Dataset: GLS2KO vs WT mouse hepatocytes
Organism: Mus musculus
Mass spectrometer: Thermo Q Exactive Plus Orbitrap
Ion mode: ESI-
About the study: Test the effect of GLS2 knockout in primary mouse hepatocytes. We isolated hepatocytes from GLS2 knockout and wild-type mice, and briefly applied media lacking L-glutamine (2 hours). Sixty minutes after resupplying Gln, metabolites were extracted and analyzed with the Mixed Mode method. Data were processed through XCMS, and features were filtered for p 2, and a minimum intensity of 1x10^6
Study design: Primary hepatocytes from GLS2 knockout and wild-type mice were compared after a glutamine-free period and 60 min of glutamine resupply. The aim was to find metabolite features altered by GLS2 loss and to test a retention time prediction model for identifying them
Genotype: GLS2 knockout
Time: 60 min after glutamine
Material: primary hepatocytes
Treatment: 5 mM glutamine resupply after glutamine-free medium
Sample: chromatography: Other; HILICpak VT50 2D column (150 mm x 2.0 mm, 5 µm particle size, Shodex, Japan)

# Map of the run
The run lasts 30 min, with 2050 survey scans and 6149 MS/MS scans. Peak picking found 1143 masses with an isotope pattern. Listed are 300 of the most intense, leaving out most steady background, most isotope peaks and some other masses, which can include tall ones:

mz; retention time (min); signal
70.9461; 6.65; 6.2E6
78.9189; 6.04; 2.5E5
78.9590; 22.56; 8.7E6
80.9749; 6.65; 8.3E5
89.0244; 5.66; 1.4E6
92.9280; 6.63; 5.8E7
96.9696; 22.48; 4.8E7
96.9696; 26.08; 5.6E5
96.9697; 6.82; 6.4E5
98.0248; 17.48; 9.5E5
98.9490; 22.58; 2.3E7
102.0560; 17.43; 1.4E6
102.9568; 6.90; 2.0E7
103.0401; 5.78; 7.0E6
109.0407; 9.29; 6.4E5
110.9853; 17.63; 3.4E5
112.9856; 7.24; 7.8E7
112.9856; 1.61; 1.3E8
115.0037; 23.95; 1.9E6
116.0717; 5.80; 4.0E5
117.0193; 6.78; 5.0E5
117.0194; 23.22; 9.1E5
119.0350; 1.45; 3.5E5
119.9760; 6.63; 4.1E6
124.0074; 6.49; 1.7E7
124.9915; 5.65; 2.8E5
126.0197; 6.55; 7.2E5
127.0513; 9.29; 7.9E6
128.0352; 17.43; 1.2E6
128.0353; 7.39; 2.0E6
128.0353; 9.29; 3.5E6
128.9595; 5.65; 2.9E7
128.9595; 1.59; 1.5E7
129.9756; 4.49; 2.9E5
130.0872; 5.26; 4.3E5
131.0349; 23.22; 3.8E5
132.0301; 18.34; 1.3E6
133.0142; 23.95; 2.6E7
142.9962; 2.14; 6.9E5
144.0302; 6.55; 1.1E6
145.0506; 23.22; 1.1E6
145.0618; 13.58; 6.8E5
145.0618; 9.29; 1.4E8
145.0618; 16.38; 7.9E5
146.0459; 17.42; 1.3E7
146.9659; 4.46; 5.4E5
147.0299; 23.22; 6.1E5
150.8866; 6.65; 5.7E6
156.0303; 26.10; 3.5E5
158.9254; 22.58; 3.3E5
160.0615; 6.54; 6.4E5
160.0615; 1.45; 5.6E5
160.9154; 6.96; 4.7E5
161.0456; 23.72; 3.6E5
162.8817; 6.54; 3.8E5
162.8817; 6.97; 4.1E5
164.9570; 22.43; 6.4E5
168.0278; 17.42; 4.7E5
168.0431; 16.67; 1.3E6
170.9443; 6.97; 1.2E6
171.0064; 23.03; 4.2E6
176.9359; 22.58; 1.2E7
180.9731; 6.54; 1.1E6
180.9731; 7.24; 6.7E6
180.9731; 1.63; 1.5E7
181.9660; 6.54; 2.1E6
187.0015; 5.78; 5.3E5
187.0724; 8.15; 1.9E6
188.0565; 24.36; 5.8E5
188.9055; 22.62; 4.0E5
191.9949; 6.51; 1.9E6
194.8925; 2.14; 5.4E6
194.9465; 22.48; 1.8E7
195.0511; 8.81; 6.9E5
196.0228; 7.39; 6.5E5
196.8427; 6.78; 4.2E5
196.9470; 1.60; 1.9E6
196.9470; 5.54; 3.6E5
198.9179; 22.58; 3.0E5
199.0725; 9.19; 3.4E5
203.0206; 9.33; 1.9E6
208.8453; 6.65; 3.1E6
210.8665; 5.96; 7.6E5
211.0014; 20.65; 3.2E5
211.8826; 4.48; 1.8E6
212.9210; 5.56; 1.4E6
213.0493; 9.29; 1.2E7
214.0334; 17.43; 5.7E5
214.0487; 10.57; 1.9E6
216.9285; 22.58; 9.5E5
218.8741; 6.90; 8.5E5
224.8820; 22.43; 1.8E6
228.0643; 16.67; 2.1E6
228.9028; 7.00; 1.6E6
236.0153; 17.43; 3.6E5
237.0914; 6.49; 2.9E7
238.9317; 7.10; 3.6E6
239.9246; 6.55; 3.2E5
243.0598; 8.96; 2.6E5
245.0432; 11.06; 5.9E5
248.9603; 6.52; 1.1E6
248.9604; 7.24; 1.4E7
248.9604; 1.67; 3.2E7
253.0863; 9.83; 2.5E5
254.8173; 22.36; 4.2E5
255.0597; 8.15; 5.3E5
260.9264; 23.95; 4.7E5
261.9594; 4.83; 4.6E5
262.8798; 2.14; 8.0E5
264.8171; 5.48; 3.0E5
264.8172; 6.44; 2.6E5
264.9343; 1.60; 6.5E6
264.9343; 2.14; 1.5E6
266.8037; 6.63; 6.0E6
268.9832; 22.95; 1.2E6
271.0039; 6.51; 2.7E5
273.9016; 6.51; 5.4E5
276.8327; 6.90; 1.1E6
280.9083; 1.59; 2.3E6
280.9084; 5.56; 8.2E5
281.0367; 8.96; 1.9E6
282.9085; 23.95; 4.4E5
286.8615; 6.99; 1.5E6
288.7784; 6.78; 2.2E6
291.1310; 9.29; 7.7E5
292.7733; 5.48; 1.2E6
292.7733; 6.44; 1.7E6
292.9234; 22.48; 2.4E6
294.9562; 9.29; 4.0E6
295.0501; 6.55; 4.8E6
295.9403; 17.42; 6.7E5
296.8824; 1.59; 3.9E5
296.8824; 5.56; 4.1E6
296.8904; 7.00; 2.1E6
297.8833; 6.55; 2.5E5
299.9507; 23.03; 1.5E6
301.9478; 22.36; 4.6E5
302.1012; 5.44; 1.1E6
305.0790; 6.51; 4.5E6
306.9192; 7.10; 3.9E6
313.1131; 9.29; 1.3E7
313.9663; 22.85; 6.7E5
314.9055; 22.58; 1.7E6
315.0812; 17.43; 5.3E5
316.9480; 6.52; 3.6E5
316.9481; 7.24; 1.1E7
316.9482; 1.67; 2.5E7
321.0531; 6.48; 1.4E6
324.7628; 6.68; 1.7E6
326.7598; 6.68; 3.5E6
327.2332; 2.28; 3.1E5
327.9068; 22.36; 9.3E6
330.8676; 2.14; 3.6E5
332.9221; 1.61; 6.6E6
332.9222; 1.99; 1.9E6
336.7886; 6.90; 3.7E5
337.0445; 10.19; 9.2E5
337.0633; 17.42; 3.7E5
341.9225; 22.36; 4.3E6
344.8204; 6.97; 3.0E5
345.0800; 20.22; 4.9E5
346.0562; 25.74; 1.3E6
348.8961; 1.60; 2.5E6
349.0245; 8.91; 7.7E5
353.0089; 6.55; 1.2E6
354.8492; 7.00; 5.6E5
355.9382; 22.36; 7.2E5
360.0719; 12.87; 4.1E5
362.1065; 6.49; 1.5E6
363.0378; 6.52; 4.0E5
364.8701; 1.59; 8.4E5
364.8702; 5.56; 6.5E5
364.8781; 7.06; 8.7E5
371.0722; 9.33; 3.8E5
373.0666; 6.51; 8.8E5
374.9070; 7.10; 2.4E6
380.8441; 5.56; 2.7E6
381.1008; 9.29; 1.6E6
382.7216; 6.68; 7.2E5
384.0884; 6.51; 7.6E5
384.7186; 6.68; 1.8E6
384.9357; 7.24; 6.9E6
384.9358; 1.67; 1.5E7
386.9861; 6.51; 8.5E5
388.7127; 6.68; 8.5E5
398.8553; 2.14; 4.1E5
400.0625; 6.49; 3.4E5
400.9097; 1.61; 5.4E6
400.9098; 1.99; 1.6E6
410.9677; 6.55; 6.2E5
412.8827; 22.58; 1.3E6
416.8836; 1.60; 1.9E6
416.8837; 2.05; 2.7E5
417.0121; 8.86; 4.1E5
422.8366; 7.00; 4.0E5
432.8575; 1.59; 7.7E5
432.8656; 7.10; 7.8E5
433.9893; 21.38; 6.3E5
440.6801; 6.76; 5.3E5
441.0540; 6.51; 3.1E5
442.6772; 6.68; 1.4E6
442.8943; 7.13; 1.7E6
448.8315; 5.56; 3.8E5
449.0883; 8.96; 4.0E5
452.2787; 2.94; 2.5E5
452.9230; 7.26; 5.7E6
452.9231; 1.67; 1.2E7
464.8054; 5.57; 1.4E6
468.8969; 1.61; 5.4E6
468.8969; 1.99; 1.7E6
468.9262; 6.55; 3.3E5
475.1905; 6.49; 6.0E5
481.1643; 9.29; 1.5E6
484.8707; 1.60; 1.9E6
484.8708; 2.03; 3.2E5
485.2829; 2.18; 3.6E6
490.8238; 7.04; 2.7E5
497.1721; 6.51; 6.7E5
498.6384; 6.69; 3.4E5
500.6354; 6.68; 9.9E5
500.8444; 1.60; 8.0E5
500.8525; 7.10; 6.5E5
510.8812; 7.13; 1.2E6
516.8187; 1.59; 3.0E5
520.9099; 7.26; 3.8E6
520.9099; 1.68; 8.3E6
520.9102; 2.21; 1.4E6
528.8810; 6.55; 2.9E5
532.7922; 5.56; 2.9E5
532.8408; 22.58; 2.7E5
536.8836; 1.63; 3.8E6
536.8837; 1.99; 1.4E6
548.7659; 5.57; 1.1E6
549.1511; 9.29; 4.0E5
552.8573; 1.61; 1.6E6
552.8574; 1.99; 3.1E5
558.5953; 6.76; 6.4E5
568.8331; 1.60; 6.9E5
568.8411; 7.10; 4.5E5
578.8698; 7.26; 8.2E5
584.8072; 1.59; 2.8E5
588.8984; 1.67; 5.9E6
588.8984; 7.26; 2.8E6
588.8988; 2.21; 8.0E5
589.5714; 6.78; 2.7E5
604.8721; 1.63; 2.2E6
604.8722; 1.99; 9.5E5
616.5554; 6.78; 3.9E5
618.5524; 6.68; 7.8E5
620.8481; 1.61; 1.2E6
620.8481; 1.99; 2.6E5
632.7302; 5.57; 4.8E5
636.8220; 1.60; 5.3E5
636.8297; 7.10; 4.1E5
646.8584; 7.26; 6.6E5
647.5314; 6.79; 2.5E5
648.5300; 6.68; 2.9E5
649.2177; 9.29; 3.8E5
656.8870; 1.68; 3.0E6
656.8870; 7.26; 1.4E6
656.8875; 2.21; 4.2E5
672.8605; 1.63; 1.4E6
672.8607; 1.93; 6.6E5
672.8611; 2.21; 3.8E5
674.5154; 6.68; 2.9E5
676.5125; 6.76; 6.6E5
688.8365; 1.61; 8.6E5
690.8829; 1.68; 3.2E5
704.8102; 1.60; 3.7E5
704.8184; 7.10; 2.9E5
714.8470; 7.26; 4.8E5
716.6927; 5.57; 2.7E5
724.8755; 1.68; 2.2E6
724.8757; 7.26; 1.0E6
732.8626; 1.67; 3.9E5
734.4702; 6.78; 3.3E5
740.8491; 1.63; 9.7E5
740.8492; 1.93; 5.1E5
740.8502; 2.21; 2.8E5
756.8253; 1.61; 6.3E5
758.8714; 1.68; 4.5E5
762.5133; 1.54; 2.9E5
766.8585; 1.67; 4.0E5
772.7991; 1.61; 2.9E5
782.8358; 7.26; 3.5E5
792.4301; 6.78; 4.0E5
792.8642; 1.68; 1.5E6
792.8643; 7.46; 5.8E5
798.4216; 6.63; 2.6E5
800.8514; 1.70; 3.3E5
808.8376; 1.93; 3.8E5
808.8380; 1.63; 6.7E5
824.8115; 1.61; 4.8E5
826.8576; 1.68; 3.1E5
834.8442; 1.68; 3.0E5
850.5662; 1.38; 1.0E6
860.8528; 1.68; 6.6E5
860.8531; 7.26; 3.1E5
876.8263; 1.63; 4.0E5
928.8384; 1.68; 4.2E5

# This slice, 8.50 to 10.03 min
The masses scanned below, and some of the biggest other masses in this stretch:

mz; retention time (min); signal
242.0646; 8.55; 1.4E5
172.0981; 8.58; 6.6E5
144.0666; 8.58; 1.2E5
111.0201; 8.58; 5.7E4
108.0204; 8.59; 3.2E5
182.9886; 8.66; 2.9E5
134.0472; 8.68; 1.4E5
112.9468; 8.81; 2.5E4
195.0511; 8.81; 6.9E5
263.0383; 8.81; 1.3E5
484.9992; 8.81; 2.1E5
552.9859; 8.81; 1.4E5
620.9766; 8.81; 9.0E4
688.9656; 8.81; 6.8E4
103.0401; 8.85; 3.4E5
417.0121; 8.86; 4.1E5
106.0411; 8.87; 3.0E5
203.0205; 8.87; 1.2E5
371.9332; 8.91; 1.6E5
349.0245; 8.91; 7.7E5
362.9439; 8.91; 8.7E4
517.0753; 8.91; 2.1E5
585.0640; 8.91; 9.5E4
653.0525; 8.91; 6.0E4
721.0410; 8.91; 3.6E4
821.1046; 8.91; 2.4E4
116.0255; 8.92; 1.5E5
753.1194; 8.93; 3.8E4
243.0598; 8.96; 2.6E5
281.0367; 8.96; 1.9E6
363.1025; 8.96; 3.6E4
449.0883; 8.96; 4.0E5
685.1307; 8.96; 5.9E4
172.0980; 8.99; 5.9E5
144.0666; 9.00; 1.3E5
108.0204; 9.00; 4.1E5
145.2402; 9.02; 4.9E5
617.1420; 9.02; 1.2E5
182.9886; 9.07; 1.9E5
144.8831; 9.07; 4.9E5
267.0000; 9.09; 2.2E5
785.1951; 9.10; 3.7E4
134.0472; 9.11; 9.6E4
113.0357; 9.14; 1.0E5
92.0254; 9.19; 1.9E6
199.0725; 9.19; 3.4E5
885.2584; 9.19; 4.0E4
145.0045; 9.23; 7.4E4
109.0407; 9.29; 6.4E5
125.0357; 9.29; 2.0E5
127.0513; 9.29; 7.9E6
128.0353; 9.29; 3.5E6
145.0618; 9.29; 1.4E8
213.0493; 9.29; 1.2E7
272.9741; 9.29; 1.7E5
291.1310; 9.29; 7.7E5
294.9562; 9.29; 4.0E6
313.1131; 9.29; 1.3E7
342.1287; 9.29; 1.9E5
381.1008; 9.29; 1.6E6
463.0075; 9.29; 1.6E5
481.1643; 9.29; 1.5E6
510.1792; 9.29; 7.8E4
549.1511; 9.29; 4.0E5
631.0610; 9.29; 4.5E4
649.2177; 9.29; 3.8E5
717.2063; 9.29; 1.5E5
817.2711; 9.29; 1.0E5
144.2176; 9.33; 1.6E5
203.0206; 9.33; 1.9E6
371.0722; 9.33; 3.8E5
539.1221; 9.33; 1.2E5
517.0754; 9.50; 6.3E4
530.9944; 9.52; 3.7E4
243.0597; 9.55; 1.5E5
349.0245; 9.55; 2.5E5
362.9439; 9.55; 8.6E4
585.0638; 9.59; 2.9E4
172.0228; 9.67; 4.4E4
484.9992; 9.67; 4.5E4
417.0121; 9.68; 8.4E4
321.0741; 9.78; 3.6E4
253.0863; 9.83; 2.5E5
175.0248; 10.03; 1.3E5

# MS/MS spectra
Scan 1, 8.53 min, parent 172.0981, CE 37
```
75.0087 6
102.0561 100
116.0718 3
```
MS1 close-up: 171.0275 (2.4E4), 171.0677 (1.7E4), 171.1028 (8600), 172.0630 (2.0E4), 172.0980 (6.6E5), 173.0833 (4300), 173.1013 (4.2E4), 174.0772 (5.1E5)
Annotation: Likely formula C8H15NO3 ([M-H]-, ion C8H14NO3-). (p = 0.98). Class: Carboxylic acids and derivatives.
Assigned peaks:
75.0087: C2H3O3-
102.0561: C4H8NO2-

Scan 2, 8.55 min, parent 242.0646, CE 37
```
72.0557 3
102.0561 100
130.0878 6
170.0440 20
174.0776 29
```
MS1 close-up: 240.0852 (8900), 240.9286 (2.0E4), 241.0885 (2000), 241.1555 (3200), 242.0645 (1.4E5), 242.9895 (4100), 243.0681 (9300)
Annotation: Formula: undetermined. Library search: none.

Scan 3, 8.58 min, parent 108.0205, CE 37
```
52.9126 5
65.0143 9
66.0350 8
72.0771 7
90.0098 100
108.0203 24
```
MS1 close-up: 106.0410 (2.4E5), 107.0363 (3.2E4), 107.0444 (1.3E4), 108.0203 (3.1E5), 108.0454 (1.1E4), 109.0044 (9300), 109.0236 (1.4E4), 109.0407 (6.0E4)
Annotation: Likely formula C4H3N3O ([M-H]-, ion C4H2N3O-). (p = 0.98).
Assigned peaks:
65.0143: C3HN2-
90.0098: C4N3-
108.0203: precursor
Candidates for C4H3N3O [M-H]-, with the chance of each:
2-[amino(hydroxy)methylidene]propanedinitrile, N#CC(C#N)=C(N)O: 0.20
N#CCC(C#N)=NO (in silico): 0.11
2-[(hydroxyamino)methylidene]propanedinitrile, N#CC(C#N)=CNO: 0.07
none of these: 0.62

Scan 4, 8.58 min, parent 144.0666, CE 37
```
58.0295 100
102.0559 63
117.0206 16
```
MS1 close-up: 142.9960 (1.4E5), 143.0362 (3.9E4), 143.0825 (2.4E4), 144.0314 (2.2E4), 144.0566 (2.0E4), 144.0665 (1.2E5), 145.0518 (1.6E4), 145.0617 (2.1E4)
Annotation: Likely formula C6H11NO3 ([M-H]-, ion C6H10NO3-). (p = 1.00). Class: Carboxylic acids and derivatives.
Assigned peaks:
58.0295: C2H4NO-
102.0559: C4H8NO2-
Candidates for C6H11NO3 [M-H]-, with the chance of each:
4-acetamidobutanoate, CC(=O)NCCCC(=O)O: 0.31
3-acetamidobutanoic acid, CC(=O)NC(C)CC(=O)O: 0.12
2-acetamidobutanoic acid, CCC(NC(C)=O)C(=O)O: 0.06
none of these: 0.51

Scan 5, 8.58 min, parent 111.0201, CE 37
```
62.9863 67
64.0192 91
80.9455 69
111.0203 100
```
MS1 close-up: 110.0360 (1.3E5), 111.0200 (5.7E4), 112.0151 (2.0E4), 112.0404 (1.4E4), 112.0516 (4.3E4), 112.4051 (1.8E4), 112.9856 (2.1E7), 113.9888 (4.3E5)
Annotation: Composition C4H3N2O2-; not identified further.

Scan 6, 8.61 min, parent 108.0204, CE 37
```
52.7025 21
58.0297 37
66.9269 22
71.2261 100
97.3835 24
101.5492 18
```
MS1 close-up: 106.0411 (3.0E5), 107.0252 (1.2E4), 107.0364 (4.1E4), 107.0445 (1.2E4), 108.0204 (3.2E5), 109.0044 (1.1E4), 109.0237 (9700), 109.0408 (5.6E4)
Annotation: Composition C4H2N3O-; not identified further. This scan alone may not settle the call. Some main peaks are unassigned, so the spectrum may be mixed.

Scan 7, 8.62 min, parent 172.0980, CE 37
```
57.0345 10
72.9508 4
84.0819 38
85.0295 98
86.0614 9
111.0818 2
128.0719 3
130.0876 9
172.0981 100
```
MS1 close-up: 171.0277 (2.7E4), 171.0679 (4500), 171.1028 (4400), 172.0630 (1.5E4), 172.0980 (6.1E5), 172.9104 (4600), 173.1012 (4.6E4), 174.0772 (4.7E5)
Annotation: Likely formula C8H15NO3 ([M-H]-, ion C8H14NO3-). (p = 0.99).
Assigned peaks:
57.0345: C3H5O-
84.0819: C5H10N-
85.0295: C4H5O2-
86.0614: C4H8NO-
130.0876: C6H12NO2-
172.0981: precursor
Candidates for C8H15NO3 [M-H]-, with the chance of each:
CC(C)(C(=O)O)N1CCOCC1: 0.33
none of these: 0.67

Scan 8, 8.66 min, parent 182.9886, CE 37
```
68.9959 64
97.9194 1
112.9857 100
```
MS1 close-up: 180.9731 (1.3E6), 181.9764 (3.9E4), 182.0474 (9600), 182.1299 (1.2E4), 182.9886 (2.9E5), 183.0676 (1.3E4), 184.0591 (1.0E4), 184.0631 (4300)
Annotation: Composition C3HF6O2-; not identified further. (p = 0.93).
Assigned peaks:
68.9959: CF3-
112.9857: C2F3O2-

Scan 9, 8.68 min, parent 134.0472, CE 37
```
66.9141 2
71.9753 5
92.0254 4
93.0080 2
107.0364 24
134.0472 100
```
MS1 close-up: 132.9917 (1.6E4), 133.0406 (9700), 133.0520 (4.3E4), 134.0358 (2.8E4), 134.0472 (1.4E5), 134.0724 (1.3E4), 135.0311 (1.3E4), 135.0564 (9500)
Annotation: Composition C5H4N5-; not identified further. (p = 1.00).
Assigned peaks:
92.0254: C4H2N3-
107.0364: C4H3N4-
134.0472: precursor

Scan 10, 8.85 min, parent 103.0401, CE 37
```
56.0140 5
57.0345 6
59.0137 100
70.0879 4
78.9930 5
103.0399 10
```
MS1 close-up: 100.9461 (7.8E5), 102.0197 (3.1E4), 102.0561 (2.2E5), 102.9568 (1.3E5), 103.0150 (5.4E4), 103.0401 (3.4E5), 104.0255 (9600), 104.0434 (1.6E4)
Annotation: Composition C4H7O3-; not identified further. (p = 1.00).
Assigned peaks:
57.0345: C3H5O-
59.0137: C2H3O2-
103.0399: precursor

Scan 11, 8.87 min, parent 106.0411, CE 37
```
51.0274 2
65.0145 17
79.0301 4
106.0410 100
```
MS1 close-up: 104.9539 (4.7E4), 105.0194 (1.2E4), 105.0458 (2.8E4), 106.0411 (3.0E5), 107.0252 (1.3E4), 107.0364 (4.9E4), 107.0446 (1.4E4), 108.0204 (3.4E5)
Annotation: Likely formula C5H5N3 ([M-H]-, ion C5H4N3-). (p = 0.95).
Assigned peaks:
65.0145: C3HN2-
79.0301: C4H3N2-
106.0410: precursor
Candidates for C5H5N3 [M-H]-, with the chance of each:
5H-imidazo[1,2-b]pyrazole, c1cn2[nH]ccc2n1: 0.24
5-methyl-1H-pyrazole-3-carbonitrile, Cc1cc(C#N)n[nH]1: 0.04
none of these: 0.72

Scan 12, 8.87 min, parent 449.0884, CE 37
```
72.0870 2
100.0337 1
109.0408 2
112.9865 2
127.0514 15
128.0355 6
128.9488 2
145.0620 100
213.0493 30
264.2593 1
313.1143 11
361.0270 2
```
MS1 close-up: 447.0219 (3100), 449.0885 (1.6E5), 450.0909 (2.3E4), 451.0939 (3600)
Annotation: Formula: undetermined. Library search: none.

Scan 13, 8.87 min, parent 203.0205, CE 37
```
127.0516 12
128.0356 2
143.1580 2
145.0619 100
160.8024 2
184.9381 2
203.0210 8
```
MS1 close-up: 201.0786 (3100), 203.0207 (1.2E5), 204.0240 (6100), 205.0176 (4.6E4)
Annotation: Formula: undetermined. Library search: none.

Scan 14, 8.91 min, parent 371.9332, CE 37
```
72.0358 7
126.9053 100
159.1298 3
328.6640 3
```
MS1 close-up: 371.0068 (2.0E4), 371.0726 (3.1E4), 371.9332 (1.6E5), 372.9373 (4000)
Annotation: Likely inorganic or metal-containing ion. (p = 0.65)

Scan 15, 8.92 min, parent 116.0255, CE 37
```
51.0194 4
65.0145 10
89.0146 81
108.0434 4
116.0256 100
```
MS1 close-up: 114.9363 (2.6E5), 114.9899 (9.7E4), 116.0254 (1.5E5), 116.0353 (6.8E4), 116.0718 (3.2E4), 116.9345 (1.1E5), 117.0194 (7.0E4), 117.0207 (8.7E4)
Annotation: Likely formula C6H3N3 ([M-H]-, ion C6H2N3-). (p = 0.88)

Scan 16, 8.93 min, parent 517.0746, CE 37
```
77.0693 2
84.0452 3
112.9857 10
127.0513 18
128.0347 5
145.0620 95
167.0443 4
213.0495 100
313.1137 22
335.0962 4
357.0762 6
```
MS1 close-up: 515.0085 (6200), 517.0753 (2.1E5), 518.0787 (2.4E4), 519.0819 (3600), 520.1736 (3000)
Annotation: Formula: undetermined. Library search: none.

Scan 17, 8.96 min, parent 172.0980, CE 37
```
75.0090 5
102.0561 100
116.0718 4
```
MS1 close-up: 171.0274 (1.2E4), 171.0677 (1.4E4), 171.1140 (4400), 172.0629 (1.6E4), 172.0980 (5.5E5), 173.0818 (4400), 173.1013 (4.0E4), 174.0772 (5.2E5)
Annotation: Likely formula C8H15NO3 ([M-H]-, ion C8H14NO3-). (p = 0.98). Class: Carboxylic acids and derivatives.
Assigned peaks:
75.0090: C2H3O3-
102.0561: C4H8NO2-

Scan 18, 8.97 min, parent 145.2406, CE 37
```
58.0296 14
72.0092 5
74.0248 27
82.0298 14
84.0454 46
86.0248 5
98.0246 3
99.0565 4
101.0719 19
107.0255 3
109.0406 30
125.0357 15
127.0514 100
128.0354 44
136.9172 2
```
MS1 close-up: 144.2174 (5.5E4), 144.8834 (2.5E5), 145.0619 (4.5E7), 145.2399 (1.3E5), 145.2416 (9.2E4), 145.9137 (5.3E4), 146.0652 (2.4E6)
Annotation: Formula: undetermined. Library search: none. The spectrum may be mixed.

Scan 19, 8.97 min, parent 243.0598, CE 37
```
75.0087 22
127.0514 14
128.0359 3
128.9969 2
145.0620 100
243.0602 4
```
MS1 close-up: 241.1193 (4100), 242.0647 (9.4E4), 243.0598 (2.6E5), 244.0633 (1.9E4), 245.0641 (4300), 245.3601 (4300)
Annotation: Formula: undetermined. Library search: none.

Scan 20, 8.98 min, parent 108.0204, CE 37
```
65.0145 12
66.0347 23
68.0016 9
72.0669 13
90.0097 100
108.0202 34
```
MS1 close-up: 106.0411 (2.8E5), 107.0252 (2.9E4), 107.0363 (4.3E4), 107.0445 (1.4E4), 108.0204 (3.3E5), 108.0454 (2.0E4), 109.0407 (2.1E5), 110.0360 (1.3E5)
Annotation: Likely formula C4H3N3O ([M-H]-, ion C4H2N3O-). (p = 0.98).
Assigned peaks:
65.0145: C3HN2-
90.0097: C4N3-
108.0202: precursor
Candidates for C4H3N3O [M-H]-, with the chance of each:
2-[amino(hydroxy)methylidene]propanedinitrile, N#CC(C#N)=C(N)O: 0.20
N#CCC(C#N)=NO (in silico): 0.11
2-[(hydroxyamino)methylidene]propanedinitrile, N#CC(C#N)=CNO: 0.07
none of these: 0.62

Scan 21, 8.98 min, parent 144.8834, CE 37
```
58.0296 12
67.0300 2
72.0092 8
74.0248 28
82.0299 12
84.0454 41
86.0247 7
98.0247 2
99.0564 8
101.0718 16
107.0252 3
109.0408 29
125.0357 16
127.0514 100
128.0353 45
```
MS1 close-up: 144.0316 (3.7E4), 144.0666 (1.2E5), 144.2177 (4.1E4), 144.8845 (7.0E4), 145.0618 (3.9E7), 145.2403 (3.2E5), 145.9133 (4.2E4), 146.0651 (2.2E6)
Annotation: Formula: undetermined. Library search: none. The spectrum may be mixed.

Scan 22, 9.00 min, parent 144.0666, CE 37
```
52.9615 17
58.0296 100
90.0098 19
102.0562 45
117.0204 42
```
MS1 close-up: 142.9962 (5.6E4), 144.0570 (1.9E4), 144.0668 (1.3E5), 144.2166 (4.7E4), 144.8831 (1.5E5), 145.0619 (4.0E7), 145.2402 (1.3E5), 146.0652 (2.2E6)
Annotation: Likely formula C6H11NO3 ([M-H]-, ion C6H10NO3-). (p = 0.98). Class: Carboxylic acids and derivatives.
Assigned peaks:
58.0296: C2H4NO-
102.0562: C4H8NO2-
Candidates for C6H11NO3 [M-H]-, with the chance of each:
4-acetamidobutanoate, CC(=O)NCCCC(=O)O: 0.31
3-acetamidobutanoic acid, CC(=O)NC(C)CC(=O)O: 0.12
2-acetamidobutanoic acid, CCC(NC(C)=O)C(=O)O: 0.06
none of these: 0.51

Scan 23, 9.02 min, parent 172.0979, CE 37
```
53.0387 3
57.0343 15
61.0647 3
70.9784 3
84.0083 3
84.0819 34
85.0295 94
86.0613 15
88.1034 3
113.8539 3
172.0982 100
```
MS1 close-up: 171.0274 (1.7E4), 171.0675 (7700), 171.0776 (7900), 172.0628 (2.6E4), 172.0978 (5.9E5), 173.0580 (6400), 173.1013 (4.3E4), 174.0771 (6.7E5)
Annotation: Likely formula C8H15NO3 ([M-H]-, ion C8H14NO3-). (p = 0.99).
Assigned peaks:
57.0343: C3H5O-
84.0819: C5H10N-
85.0295: C4H5O2-
86.0613: C4H8NO-
172.0982: precursor
Candidates for C8H15NO3 [M-H]-, with the chance of each:
CC(C)(C(=O)O)N1CCOCC1: 0.33
none of these: 0.67

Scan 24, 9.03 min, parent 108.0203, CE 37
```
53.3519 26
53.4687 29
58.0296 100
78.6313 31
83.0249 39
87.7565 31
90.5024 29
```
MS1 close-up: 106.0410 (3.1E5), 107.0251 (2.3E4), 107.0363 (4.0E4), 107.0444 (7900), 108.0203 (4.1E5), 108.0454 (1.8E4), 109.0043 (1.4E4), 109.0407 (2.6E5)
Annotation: Composition C4H2N3O-; not identified further. This scan alone may not settle the call. Some main peaks are unassigned, so the spectrum may be mixed.

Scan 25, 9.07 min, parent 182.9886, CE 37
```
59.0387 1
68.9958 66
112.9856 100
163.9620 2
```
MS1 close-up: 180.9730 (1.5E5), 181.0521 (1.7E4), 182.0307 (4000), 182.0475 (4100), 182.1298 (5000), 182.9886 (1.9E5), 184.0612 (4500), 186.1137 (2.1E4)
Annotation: Composition C3HF6O2-; not identified further. (p = 0.97).
Assigned peaks:
68.9958: CF3-
112.9856: C2F3O2-

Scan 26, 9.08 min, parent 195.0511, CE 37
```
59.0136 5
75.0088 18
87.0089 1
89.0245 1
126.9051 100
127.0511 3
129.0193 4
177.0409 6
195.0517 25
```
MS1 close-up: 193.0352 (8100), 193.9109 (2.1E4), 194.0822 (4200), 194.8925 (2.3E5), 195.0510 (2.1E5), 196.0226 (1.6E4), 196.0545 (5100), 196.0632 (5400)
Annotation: Composition C6H11O7-; not identified further. Some main peaks are unassigned, so the spectrum may be mixed. The spectrum may be mixed.

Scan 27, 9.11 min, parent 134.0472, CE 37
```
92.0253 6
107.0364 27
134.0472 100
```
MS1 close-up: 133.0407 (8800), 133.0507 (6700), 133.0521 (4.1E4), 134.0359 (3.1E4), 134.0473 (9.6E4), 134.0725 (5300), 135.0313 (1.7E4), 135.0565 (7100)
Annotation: Composition C5H4N5-; not identified further. (p = 1.00).
Assigned peaks:
92.0253: C4H2N3-
107.0364: C4H3N4-
134.0472: precursor

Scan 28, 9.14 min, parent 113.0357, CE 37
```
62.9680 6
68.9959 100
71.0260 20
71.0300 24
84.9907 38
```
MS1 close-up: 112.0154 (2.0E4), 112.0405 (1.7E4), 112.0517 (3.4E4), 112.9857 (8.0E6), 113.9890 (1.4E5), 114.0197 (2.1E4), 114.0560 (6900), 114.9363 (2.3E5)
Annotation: Ion formula probably C4H5N2O2-. Some main peaks are unassigned, so the spectrum may be mixed. The spectrum may be mixed.

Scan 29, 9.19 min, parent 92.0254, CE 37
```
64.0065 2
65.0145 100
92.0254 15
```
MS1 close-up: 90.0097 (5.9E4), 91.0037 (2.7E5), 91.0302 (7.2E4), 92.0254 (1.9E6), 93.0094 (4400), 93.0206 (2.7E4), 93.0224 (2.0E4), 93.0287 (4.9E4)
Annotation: Likely formula C4H3N3 ([M-H]-, ion C4H2N3-). (p = 0.99). Class: Organonitrogen compounds.
Assigned peaks:
65.0145: C3HN2-
92.0254: precursor
Candidates for C4H3N3 [M-H]-, with the chance of each:
2-(aminomethylidene)propanedinitrile, N#CC(C#N)=CN: 0.29
2-aminobut-2-enedinitrile, N#CC=C(N)C#N: 0.05
1H-pyrazole-4-carbonitrile, N#Cc1cn[nH]c1: 0.04
none of these: 0.62

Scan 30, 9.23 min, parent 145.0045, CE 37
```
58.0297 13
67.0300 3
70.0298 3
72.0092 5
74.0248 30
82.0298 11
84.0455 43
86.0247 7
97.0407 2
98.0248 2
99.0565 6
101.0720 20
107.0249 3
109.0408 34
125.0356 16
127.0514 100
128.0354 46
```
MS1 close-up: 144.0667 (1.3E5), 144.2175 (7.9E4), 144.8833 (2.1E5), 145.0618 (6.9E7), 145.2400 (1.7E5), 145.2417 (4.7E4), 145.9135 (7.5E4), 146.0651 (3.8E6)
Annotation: Formula: undetermined. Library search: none. The spectrum may be mixed.

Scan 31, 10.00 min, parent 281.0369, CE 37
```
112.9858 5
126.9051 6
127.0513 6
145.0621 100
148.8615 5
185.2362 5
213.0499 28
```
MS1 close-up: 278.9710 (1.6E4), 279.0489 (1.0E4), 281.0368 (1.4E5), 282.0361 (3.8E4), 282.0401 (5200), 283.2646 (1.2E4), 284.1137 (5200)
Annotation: Formula: undetermined. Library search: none.

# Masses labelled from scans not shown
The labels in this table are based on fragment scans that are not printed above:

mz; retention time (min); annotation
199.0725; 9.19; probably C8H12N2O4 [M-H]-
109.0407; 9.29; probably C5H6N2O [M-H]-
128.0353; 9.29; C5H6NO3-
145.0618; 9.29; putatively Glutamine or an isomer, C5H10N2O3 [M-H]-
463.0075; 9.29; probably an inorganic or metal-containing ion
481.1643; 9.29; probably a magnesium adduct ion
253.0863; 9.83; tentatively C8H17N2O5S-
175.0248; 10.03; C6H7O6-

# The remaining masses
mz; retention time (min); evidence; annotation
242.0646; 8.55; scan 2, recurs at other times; unknown (perhaps background, or a peak's tail)
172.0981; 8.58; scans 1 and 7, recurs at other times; probably C8H15NO3 [M-H]- (perhaps background, or a peak's tail)
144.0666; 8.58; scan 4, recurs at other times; probably C6H11NO3 [M-H]- (perhaps background, or a peak's tail)
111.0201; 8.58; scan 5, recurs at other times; probably C4H3N2O2- (perhaps background, or a peak's tail)
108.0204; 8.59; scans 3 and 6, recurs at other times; probably C4H3N3O [M-H]- (perhaps background, or a peak's tail)
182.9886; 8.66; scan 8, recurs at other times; C3HF6O2- (perhaps background, or a peak's tail)
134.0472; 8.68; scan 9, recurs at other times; C5H4N5- (perhaps background, or a peak's tail)
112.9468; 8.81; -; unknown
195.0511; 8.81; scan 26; probably C6H11O7- (the spectrum may be mixed)
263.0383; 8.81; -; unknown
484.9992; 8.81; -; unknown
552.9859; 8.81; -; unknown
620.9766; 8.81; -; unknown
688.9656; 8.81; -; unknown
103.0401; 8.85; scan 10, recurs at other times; C4H7O3- (perhaps background, or a peak's tail)
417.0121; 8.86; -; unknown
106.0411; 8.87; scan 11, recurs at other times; probably C5H5N3 [M-H]- (perhaps background, or a peak's tail)
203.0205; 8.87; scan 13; unknown
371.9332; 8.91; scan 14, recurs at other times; probably an inorganic or metal-containing ion (perhaps background, or a peak's tail)
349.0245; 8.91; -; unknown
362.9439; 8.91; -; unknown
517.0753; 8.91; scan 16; unknown
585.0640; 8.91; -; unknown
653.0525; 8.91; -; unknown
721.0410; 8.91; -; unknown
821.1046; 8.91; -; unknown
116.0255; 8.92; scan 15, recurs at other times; probably C6H3N3 [M-H]- (perhaps background, or a peak's tail)
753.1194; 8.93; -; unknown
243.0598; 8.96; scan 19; unknown
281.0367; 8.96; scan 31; unknown
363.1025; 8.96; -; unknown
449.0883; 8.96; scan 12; unknown
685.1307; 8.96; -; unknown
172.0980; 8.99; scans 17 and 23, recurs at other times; probably C8H15NO3 [M-H]- (perhaps background, or a peak's tail)
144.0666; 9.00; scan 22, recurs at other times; probably C6H11NO3 [M-H]- (perhaps background, or a peak's tail)
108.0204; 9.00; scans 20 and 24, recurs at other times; probably C4H3N3O [M-H]- (perhaps background, or a peak's tail)
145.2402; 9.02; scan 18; unknown
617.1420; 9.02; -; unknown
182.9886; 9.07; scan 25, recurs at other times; C3HF6O2- (perhaps background, or a peak's tail)
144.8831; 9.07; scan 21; unknown
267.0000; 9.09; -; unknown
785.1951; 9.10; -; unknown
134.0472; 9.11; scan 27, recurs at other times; C5H4N5- (perhaps background, or a peak's tail)
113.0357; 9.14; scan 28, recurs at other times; tentatively C4H5N2O2- (the spectrum may be mixed) (perhaps background, or a peak's tail)
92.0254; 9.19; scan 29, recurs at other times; probably C4H3N3 [M-H]- (perhaps background, or a peak's tail)
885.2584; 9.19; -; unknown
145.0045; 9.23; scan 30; unknown
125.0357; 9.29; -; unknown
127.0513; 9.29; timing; probably [M-H-H2O]- of the molecule that gives 145.0618 (putatively Glutamine or an isomer)
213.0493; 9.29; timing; probably [M-H+HCOONa]- of the molecule that gives 145.0618 (putatively Glutamine or an isomer)
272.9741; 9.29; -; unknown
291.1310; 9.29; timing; probably [2M-H]- of the molecule that gives 145.0618 (putatively Glutamine or an isomer)
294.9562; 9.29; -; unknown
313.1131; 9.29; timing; probably [2M+Na-2H]- of the molecule that gives 145.0618 (putatively Glutamine or an isomer)
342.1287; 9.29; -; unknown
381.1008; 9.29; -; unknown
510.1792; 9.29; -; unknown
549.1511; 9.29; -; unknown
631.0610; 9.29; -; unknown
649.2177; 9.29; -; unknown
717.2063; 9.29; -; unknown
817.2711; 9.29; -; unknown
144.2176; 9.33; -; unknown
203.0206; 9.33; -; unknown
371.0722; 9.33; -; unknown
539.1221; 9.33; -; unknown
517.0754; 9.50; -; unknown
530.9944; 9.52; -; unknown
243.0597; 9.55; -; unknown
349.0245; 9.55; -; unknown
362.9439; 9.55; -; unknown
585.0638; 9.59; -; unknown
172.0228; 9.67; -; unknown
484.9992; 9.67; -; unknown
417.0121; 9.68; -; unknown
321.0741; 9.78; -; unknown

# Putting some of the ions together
- At 9.29 min, 5 masses probably come from one molecule, putatively Glutamine or an isomer (C5H10N2O3): 145.0618 [M-H]-, 213.0493 [M-H+HCOONa]-, 127.0513 [M-H-H2O]-, 291.1310 [2M-H]- and 313.1131 [2M+Na-2H]-.